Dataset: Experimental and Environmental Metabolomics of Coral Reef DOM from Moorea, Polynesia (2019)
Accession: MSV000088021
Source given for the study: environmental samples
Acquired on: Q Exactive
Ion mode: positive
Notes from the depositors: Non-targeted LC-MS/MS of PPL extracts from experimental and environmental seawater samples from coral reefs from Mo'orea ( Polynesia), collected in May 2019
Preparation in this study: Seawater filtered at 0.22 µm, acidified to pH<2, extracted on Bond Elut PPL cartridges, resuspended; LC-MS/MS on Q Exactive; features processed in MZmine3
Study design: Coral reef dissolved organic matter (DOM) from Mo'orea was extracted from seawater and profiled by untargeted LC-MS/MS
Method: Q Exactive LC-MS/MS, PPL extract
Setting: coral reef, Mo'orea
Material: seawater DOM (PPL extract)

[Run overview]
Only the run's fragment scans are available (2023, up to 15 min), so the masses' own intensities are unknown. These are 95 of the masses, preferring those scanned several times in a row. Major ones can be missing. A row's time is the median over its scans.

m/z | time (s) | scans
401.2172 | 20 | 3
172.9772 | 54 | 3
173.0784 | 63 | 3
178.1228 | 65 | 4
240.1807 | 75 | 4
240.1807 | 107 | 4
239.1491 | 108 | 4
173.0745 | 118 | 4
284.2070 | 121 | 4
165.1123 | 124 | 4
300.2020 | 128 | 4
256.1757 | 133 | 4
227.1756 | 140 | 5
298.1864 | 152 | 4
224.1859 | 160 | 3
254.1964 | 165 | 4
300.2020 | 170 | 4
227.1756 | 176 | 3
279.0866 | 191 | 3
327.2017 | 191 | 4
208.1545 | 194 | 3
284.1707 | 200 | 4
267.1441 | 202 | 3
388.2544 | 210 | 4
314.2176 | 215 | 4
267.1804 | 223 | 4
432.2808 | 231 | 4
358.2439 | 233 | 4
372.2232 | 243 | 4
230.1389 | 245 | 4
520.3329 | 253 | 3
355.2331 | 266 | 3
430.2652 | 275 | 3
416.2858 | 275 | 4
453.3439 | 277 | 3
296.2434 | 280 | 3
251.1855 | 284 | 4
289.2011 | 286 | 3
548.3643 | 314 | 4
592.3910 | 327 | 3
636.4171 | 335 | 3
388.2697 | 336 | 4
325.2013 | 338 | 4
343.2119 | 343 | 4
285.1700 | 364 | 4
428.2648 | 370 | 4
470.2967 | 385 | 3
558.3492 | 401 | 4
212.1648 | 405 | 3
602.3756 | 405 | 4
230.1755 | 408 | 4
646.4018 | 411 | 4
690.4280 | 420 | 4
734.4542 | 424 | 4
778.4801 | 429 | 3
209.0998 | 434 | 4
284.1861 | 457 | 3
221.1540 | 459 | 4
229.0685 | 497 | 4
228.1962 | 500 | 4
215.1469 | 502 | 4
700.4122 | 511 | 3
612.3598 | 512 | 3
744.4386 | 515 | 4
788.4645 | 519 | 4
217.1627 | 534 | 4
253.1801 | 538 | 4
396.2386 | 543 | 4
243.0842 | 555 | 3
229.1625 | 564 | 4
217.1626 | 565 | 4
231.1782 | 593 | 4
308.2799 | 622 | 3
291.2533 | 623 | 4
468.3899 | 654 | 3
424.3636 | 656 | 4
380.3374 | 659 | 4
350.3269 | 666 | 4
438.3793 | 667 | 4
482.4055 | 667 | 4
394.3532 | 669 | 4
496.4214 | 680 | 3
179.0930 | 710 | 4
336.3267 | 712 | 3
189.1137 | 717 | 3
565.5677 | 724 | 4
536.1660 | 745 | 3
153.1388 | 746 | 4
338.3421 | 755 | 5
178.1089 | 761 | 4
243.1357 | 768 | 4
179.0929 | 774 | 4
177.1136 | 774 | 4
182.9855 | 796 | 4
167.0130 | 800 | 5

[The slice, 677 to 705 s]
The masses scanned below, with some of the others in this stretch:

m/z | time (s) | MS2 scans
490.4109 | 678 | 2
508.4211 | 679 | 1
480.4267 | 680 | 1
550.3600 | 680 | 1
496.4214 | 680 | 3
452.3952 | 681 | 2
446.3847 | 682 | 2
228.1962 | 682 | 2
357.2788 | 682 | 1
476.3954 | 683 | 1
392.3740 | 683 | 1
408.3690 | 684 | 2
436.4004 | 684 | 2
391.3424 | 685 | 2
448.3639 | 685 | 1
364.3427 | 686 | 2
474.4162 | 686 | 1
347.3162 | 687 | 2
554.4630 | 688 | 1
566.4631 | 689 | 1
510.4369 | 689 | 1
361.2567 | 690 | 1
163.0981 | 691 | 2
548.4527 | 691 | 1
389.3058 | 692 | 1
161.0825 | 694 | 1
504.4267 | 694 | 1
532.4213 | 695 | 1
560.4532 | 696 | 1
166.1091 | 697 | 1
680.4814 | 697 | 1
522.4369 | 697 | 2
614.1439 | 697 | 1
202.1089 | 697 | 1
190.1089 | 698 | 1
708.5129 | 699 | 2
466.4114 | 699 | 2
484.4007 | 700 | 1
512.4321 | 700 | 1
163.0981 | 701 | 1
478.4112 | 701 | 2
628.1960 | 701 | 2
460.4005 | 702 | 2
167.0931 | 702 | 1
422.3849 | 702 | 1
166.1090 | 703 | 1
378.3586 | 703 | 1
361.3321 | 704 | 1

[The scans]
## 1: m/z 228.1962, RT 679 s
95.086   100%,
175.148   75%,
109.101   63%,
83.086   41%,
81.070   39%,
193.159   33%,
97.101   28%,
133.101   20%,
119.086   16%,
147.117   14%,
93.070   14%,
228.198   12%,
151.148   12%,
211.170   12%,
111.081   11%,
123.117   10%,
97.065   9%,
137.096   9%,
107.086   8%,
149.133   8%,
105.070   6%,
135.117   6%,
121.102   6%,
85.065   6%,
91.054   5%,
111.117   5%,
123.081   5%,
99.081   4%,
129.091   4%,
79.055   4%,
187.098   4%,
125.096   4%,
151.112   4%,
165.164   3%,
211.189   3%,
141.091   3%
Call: The ion is C13H26NO2+.
Assigned peaks: 228.198 precursor; 211.170 C13H23O2+ (NH3 lost); 193.159 C13H21O+ (H2O + NH3 lost); 175.148 C13H19+ (2 H2O + NH3 lost); 151.148 C11H19+ (C2H7NO2 lost); 149.133 C11H17+; 147.117 C11H15+; 135.117 C10H15+; 133.101 C10H13+; 129.091 C7H13O2+ (C6H13N lost); 123.117 C9H15+; 123.081 C8H11O+; 121.102 C9H13+; 119.086 C9H11+; 111.117 C8H15+; 111.081 C7H11O+; 109.101 C8H13+; 107.086 C8H11+; 105.070 C8H9+; 99.081 C6H11O+; 97.101 C7H13+; 97.065 C6H9O+; 95.086 C7H11+; 93.070 C7H9+; 91.054 C7H7+; 85.065 C5H9O+; 83.086 C6H11+; 81.070 C6H9+; 79.055 C6H7+

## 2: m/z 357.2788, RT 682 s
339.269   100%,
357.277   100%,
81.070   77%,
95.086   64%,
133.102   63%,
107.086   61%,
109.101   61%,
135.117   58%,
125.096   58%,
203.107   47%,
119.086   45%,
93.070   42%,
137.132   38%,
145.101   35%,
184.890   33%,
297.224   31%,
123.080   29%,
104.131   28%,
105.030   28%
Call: The ion is C24H37O2+.
Assigned peaks: 357.277 precursor; 339.269 C24H35O+ (H2O lost); 203.107 C13H15O2+; 145.101 C11H13+; 137.132 C10H17+; 135.117 C10H15+; 133.102 C10H13+; 125.096 C8H13O+; 123.080 C8H11O+; 119.086 C9H11+; 109.101 C8H13+; 107.086 C8H11+; 95.086 C7H11+; 93.070 C7H9+; 81.070 C6H9+

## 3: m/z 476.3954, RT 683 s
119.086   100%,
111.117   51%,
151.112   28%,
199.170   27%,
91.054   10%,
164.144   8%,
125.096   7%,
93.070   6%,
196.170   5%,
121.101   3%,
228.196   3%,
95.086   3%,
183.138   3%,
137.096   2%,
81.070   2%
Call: The ion is C26H54NO6+. This ion alone may not settle the call.
Assigned peaks: 199.170 C12H23O2+; 196.170 C12H22NO+; 164.144 C11H18N+; 151.112 C10H15O+; 125.096 C8H13O+; 119.086 C9H11+; 111.117 C8H15+; 93.070 C7H9+; 91.054 C7H7+

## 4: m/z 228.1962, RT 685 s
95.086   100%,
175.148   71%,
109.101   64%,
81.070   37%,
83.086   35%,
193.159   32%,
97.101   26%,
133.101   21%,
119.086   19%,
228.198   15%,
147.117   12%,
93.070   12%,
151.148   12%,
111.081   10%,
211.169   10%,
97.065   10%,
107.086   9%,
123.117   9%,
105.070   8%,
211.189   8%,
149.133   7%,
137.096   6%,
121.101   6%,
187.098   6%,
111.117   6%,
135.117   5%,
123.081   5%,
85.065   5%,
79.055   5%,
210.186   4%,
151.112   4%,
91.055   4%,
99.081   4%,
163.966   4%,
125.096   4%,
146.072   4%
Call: The ion is C13H26NO2+. Class: Fatty Acyls.
Assigned peaks: 228.198 precursor; 211.169 C13H23O2+ (NH3 lost); 210.186 C13H24NO+ (H2O lost); 193.159 C13H21O+ (H2O + NH3 lost); 175.148 C13H19+ (2 H2O + NH3 lost); 151.148 C11H19+ (C2H7NO2 lost); 151.112 C10H15O+; 149.133 C11H17+; 147.117 C11H15+; 135.117 C10H15+; 133.101 C10H13+; 123.117 C9H15+; 123.081 C8H11O+; 121.101 C9H13+; 119.086 C9H11+; 111.117 C8H15+; 111.081 C7H11O+; 109.101 C8H13+; 107.086 C8H11+; 105.070 C8H9+; 97.101 C7H13+; 97.065 C6H9O+; 95.086 C7H11+; 93.070 C7H9+; 91.055 C7H7+; 85.065 C5H9O+; 83.086 C6H11+; 81.070 C6H9+; 79.055 C6H7+

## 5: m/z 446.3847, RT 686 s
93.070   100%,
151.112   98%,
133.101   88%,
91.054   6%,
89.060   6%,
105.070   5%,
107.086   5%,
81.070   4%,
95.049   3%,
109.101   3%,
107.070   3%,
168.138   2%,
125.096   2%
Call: Ion formula probably C25H52NO5+. This ion alone may not settle the call.
Assigned peaks: 151.112 C10H15O+; 133.101 C10H13+; 107.086 C8H11+; 105.070 C8H9+; 93.070 C7H9+; 91.054 C7H7+; 81.070 C6H9+

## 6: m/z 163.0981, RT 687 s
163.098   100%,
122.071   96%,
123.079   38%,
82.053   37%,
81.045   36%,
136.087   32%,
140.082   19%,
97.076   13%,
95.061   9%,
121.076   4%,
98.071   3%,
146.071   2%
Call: The ion is C8H11N4+.
Assigned peaks: 163.098 precursor; 136.087 C7H10N3+ (HCN lost); 123.079 C6H9N3+•; 122.071 C6H8N3+ (C2H3N lost); 121.076 C7H9N2+ (CH2N2 lost); 97.076 C5H9N2+ (C3H2N2 lost); 95.061 C5H7N2+ (C3H4N2 lost); 81.045 C4H5N2+ (C4H6N2 lost)

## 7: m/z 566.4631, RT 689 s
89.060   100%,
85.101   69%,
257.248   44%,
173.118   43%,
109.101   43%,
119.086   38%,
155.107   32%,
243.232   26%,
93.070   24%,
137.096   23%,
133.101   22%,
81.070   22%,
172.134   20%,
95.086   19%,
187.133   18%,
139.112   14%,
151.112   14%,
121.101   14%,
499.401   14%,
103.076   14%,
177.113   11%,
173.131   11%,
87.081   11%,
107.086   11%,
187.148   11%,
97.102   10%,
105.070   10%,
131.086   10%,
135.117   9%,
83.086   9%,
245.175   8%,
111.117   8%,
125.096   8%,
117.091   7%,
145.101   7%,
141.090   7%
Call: Likely formula C30H60O8 ([M+NH4]+, ion C30H64NO8+).
Assigned peaks: 499.401 C29H55O6+; 257.248 C16H33O2+; 245.175 C13H25O4+; 243.232 C15H31O2+; 187.148 C14H19+; 187.133 C10H19O3+; 173.118 C9H17O3+; 172.134 C9H18NO2+; 155.107 C9H15O2+; 151.112 C10H15O+; 145.101 C11H13+; 141.090 C8H13O2+; 139.112 C9H15O+; 137.096 C9H13O+; 135.117 C10H15+; 133.101 C10H13+; 131.086 C10H11+; 125.096 C8H13O+; 121.101 C9H13+; 119.086 C9H11+; 117.091 C6H13O2+; 111.117 C8H15+; 109.101 C8H13+; 107.086 C8H11+; 105.070 C8H9+; 103.076 C5H11O2+; 97.102 C7H13+; 95.086 C7H11+; 93.070 C7H9+; 87.081 C5H11O+; 85.101 C6H13+; 83.086 C6H11+; 81.070 C6H9+

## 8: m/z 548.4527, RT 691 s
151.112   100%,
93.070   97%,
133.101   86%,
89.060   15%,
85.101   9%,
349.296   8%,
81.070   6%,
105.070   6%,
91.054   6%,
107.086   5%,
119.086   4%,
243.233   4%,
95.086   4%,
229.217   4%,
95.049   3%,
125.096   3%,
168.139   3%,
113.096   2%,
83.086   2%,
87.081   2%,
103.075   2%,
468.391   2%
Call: The ion is C30H62NO7+. This ion alone may not settle the call.
Assigned peaks: 349.296 C19H41O5+; 243.233 C15H31O2+; 151.112 C10H15O+; 133.101 C10H13+; 119.086 C9H11+; 107.086 C8H11+; 105.070 C8H9+; 93.070 C7H9+; 91.054 C7H7+; 85.101 C6H13+; 81.070 C6H9+

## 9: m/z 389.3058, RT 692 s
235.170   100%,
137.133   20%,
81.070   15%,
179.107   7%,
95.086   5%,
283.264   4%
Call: The ion is C25H41O3+.
Assigned peaks: 235.170 C15H23O2+; 179.107 C11H15O2+; 137.133 C10H17+; 95.086 C7H11+; 81.070 C6H9+

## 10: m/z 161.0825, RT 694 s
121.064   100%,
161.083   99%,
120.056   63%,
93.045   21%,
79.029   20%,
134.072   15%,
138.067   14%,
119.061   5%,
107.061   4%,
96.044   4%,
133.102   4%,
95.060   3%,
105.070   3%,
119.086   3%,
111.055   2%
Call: The ion is C8H9N4+.
Assigned peaks: 161.083 precursor; 134.072 C7H8N3+ (HCN lost); 121.064 C6H7N3+•; 120.056 C6H6N3+ (C2H3N lost); 119.061 C7H7N2+ (CH2N2 lost); 107.061 C6H7N2+ (C2H2N2 lost); 93.045 C5H5N2+ (C3H4N2 lost); 79.029 C4H3N2+ (C4H6N2 lost)

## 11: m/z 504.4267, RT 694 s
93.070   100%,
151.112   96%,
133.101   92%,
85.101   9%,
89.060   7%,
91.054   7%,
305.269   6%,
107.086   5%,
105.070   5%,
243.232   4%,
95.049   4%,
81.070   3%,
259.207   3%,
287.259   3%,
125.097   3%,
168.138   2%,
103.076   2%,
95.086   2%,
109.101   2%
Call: Candidate ion formulas, none certain: C28H58NO6+, score 0.89. The first would be C28H54O6 as [M+NH4]+. If C28H58NO6+: peaks explained: 305.269 C17H37O4+, 151.112 C10H15O+, 133.101 C10H13+, 107.086 C8H11+, 105.070 C8H9+, 93.070 C7H9+, 91.054 C7H7+, 85.101 C6H13+.

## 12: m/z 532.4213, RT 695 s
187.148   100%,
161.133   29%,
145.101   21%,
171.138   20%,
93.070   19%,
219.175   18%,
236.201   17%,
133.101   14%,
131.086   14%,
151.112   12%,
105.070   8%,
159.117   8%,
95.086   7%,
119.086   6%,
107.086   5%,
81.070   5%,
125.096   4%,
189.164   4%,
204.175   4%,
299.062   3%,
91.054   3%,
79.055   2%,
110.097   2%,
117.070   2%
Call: Ion formula probably C29H58NO7+.
Assigned peaks: 236.201 C15H26NO+; 219.175 C15H23O+; 204.175 C14H22N+; 189.164 C14H21+; 187.148 C14H19+; 171.138 C10H19O2+; 161.133 C12H17+; 159.117 C12H15+; 151.112 C10H15O+; 145.101 C11H13+; 133.101 C10H13+; 131.086 C10H11+; 125.096 C8H13O+; 119.086 C9H11+; 107.086 C8H11+; 105.070 C8H9+; 95.086 C7H11+; 93.070 C7H9+; 81.070 C6H9+

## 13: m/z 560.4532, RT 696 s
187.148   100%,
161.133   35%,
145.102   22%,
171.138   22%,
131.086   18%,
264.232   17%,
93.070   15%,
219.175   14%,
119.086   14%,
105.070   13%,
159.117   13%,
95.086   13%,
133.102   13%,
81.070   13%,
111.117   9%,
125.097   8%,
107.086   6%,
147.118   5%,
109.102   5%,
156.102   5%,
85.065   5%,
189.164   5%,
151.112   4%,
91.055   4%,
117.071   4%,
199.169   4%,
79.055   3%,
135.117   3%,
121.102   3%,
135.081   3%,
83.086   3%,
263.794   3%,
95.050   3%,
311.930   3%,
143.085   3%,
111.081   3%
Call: Candidate ion formulas, none certain: C31H62NO7+, score 0.84. If C31H62NO7+: fragments: 264.232 C17H30NO+, 219.175 C15H23O+, 189.164 C14H21+, 187.148 C14H19+, 171.138 C10H19O2+, 161.133 C12H17+, 159.117 C12H15+, 156.102 C8H14NO2+, 151.112 C10H15O+, 147.118 C11H15+, 145.102 C11H13+, 133.102 C10H13+, 131.086 C10H11+, 125.097 C8H13O+, 119.086 C9H11+, 111.117 C8H15+, 109.102 C8H13+, 107.086 C8H11+, 105.070 C8H9+, 95.086 C7H11+, 93.070 C7H9+, 85.065 C5H9O+, 81.070 C6H9+.

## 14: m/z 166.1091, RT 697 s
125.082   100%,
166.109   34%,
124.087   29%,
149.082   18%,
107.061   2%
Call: The ion is C7H12N5+.
Assigned peaks: 166.109 precursor; 149.082 C7H9N4+ (NH3 lost); 125.082 C5H9N4+ (C2H3N lost); 124.087 C6H10N3+ (CH2N2 lost)

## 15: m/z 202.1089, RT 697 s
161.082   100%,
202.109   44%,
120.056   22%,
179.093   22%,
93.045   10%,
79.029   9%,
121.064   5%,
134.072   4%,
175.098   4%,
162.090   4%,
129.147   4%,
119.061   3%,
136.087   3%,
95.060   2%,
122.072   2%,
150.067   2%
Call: The ion is C10H12N5+.
Assigned peaks: 202.109 precursor; 175.098 C9H11N4+ (HCN lost); 161.082 C8H9N4+ (C2H3N lost); 134.072 C7H8N3+ (C3H4N2 lost); 120.056 C6H6N3+ (C4H6N2 lost); 93.045 C5H5N2+; 79.029 C4H3N2+

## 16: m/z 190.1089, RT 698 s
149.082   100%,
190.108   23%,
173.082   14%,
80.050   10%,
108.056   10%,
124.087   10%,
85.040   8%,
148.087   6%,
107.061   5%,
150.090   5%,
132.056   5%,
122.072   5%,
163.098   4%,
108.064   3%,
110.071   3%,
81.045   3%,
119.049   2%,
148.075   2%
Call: The ion is C9H12N5+.
Assigned peaks: 190.108 precursor; 173.082 C9H9N4+ (NH3 lost); 163.098 C8H11N4+ (HCN lost); 149.082 C7H9N4+ (C2H3N lost); 148.087 C8H10N3+ (CH2N2 lost); 132.056 C7H6N3+ (C2H6N2 lost); 124.087 C6H10N3+ (C3H2N2 lost); 122.072 C6H8N3+ (C3H4N2 lost); 108.056 C5H6N3+ (C4H6N2 lost); 107.061 C6H7N2+ (C3H5N3 lost); 80.050 C5H6N+

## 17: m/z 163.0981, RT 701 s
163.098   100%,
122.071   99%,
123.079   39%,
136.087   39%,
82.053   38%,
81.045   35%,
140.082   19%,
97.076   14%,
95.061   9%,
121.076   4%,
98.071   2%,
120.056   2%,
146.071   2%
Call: The ion is C8H11N4+.
Assigned peaks: 163.098 precursor; 136.087 C7H10N3+ (HCN lost); 123.079 C6H9N3+•; 122.071 C6H8N3+ (C2H3N lost); 97.076 C5H9N2+ (C3H2N2 lost); 95.061 C5H7N2+ (C3H4N2 lost); 81.045 C4H5N2+ (C4H6N2 lost)

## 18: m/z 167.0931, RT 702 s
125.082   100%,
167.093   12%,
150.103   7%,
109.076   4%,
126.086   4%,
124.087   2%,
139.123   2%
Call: Likely formula C7H10N4O ([M+H]+, ion C7H11N4O+). Class: Organonitrogen compounds.
Assigned peaks: 167.093 precursor; 125.082 C5H9N4+ (C2H2O lost)
Ranked candidates for C7H10N4O [M+H]+: CC(=O)Nc1nc(C)nc(C)n1 (in silico): 6%; CC(=O)Nc1nnc(C)c(C)n1 (in silico): 5%; N-[6-(methylamino)pyrimidin-4-yl]acetamide, CNc1cc(NC(C)=O)ncn1: 4%; other: 85%

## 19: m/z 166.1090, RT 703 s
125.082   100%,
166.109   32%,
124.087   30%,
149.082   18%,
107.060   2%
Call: The ion is C7H12N5+.
Assigned peaks: 166.109 precursor; 149.082 C7H9N4+ (NH3 lost); 125.082 C5H9N4+ (C2H3N lost); 124.087 C6H10N3+ (CH2N2 lost)

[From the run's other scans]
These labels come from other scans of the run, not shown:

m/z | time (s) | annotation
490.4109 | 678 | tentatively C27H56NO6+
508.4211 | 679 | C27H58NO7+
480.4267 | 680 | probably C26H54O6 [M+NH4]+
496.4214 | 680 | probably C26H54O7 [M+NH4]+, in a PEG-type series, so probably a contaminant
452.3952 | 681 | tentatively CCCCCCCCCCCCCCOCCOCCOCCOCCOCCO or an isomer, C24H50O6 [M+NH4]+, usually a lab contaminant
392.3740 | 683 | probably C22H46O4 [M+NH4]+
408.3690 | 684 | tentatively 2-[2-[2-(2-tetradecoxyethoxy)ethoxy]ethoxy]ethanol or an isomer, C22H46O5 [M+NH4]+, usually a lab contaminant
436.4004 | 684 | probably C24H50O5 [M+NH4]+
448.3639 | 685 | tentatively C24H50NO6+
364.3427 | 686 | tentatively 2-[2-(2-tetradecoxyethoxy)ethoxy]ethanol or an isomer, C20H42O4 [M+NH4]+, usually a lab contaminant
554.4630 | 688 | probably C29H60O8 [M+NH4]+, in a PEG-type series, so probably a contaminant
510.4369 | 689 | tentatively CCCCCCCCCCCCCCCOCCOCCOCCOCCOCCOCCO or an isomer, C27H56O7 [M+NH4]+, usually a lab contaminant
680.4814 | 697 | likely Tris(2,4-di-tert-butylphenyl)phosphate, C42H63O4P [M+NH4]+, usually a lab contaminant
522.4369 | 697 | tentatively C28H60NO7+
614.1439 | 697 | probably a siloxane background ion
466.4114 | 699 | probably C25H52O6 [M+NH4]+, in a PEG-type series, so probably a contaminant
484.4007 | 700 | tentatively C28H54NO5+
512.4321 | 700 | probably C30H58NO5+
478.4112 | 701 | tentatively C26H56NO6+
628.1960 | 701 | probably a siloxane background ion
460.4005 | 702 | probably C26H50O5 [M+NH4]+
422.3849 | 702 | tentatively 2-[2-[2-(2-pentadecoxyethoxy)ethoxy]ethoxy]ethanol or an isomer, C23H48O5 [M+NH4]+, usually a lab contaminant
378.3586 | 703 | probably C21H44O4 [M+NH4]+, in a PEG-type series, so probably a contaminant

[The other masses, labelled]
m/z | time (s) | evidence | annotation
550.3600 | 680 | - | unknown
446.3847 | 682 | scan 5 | tentatively C25H52NO5+
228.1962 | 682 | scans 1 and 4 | C13H26NO2+
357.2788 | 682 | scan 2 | C24H37O2+
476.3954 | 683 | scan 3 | probably C26H54NO6+
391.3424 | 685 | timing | probably [M+H]+ of the molecule that gives 408.3690 (C22H46O5), usually a lab contaminant
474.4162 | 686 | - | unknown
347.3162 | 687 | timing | probably [M+H]+ of the molecule that gives 364.3427 (tentatively 2-[2-(2-tetradecoxyethoxy)ethoxy]ethanol or an isomer), usually a lab contaminant
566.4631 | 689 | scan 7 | probably C30H60O8 [M+NH4]+
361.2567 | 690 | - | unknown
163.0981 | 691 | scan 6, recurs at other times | C8H11N4+ (perhaps background, or a peak's tail)
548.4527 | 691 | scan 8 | probably C30H62NO7+
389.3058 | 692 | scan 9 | C25H41O3+
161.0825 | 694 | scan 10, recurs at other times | C8H9N4+ (perhaps background, or a peak's tail)
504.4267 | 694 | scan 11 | unknown
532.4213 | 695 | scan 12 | tentatively C29H58NO7+
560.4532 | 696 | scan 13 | unknown
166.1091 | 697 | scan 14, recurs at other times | C7H12N5+ (perhaps background, or a peak's tail)
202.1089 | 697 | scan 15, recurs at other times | C10H12N5+ (perhaps background, or a peak's tail)
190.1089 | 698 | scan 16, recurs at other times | C9H12N5+ (perhaps background, or a peak's tail)
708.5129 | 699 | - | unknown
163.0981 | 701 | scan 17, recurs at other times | C8H11N4+ (perhaps background, or a peak's tail)
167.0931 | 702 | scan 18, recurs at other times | probably C7H10N4O [M+H]+ (perhaps background, or a peak's tail)
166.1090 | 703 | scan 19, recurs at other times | C7H12N5+ (perhaps background, or a peak's tail)
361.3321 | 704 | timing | probably [M+H]+ of the molecule that gives 378.3586 (C21H44O4), in a PEG-type series, so probably a contaminant

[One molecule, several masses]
- At 684 s, 2 masses probably come from one molecule, tentatively 2-[2-[2-(2-tetradecoxyethoxy)ethoxy]ethoxy]ethanol or an isomer (C22H46O5), usually a lab contaminant: 408.3690 [M+NH4]+ and 391.3424 [M+H]+.
- At 686 s, 2 masses probably come from one molecule, tentatively 2-[2-(2-tetradecoxyethoxy)ethoxy]ethanol or an isomer (C20H42O4), usually a lab contaminant: 364.3427 [M+NH4]+ and 347.3162 [M+H]+.
- At 703 s, 2 masses probably come from one molecule, C21H44O4, in a PEG-type series, so probably a contaminant: 378.3586 [M+NH4]+ and 361.3321 [M+H]+.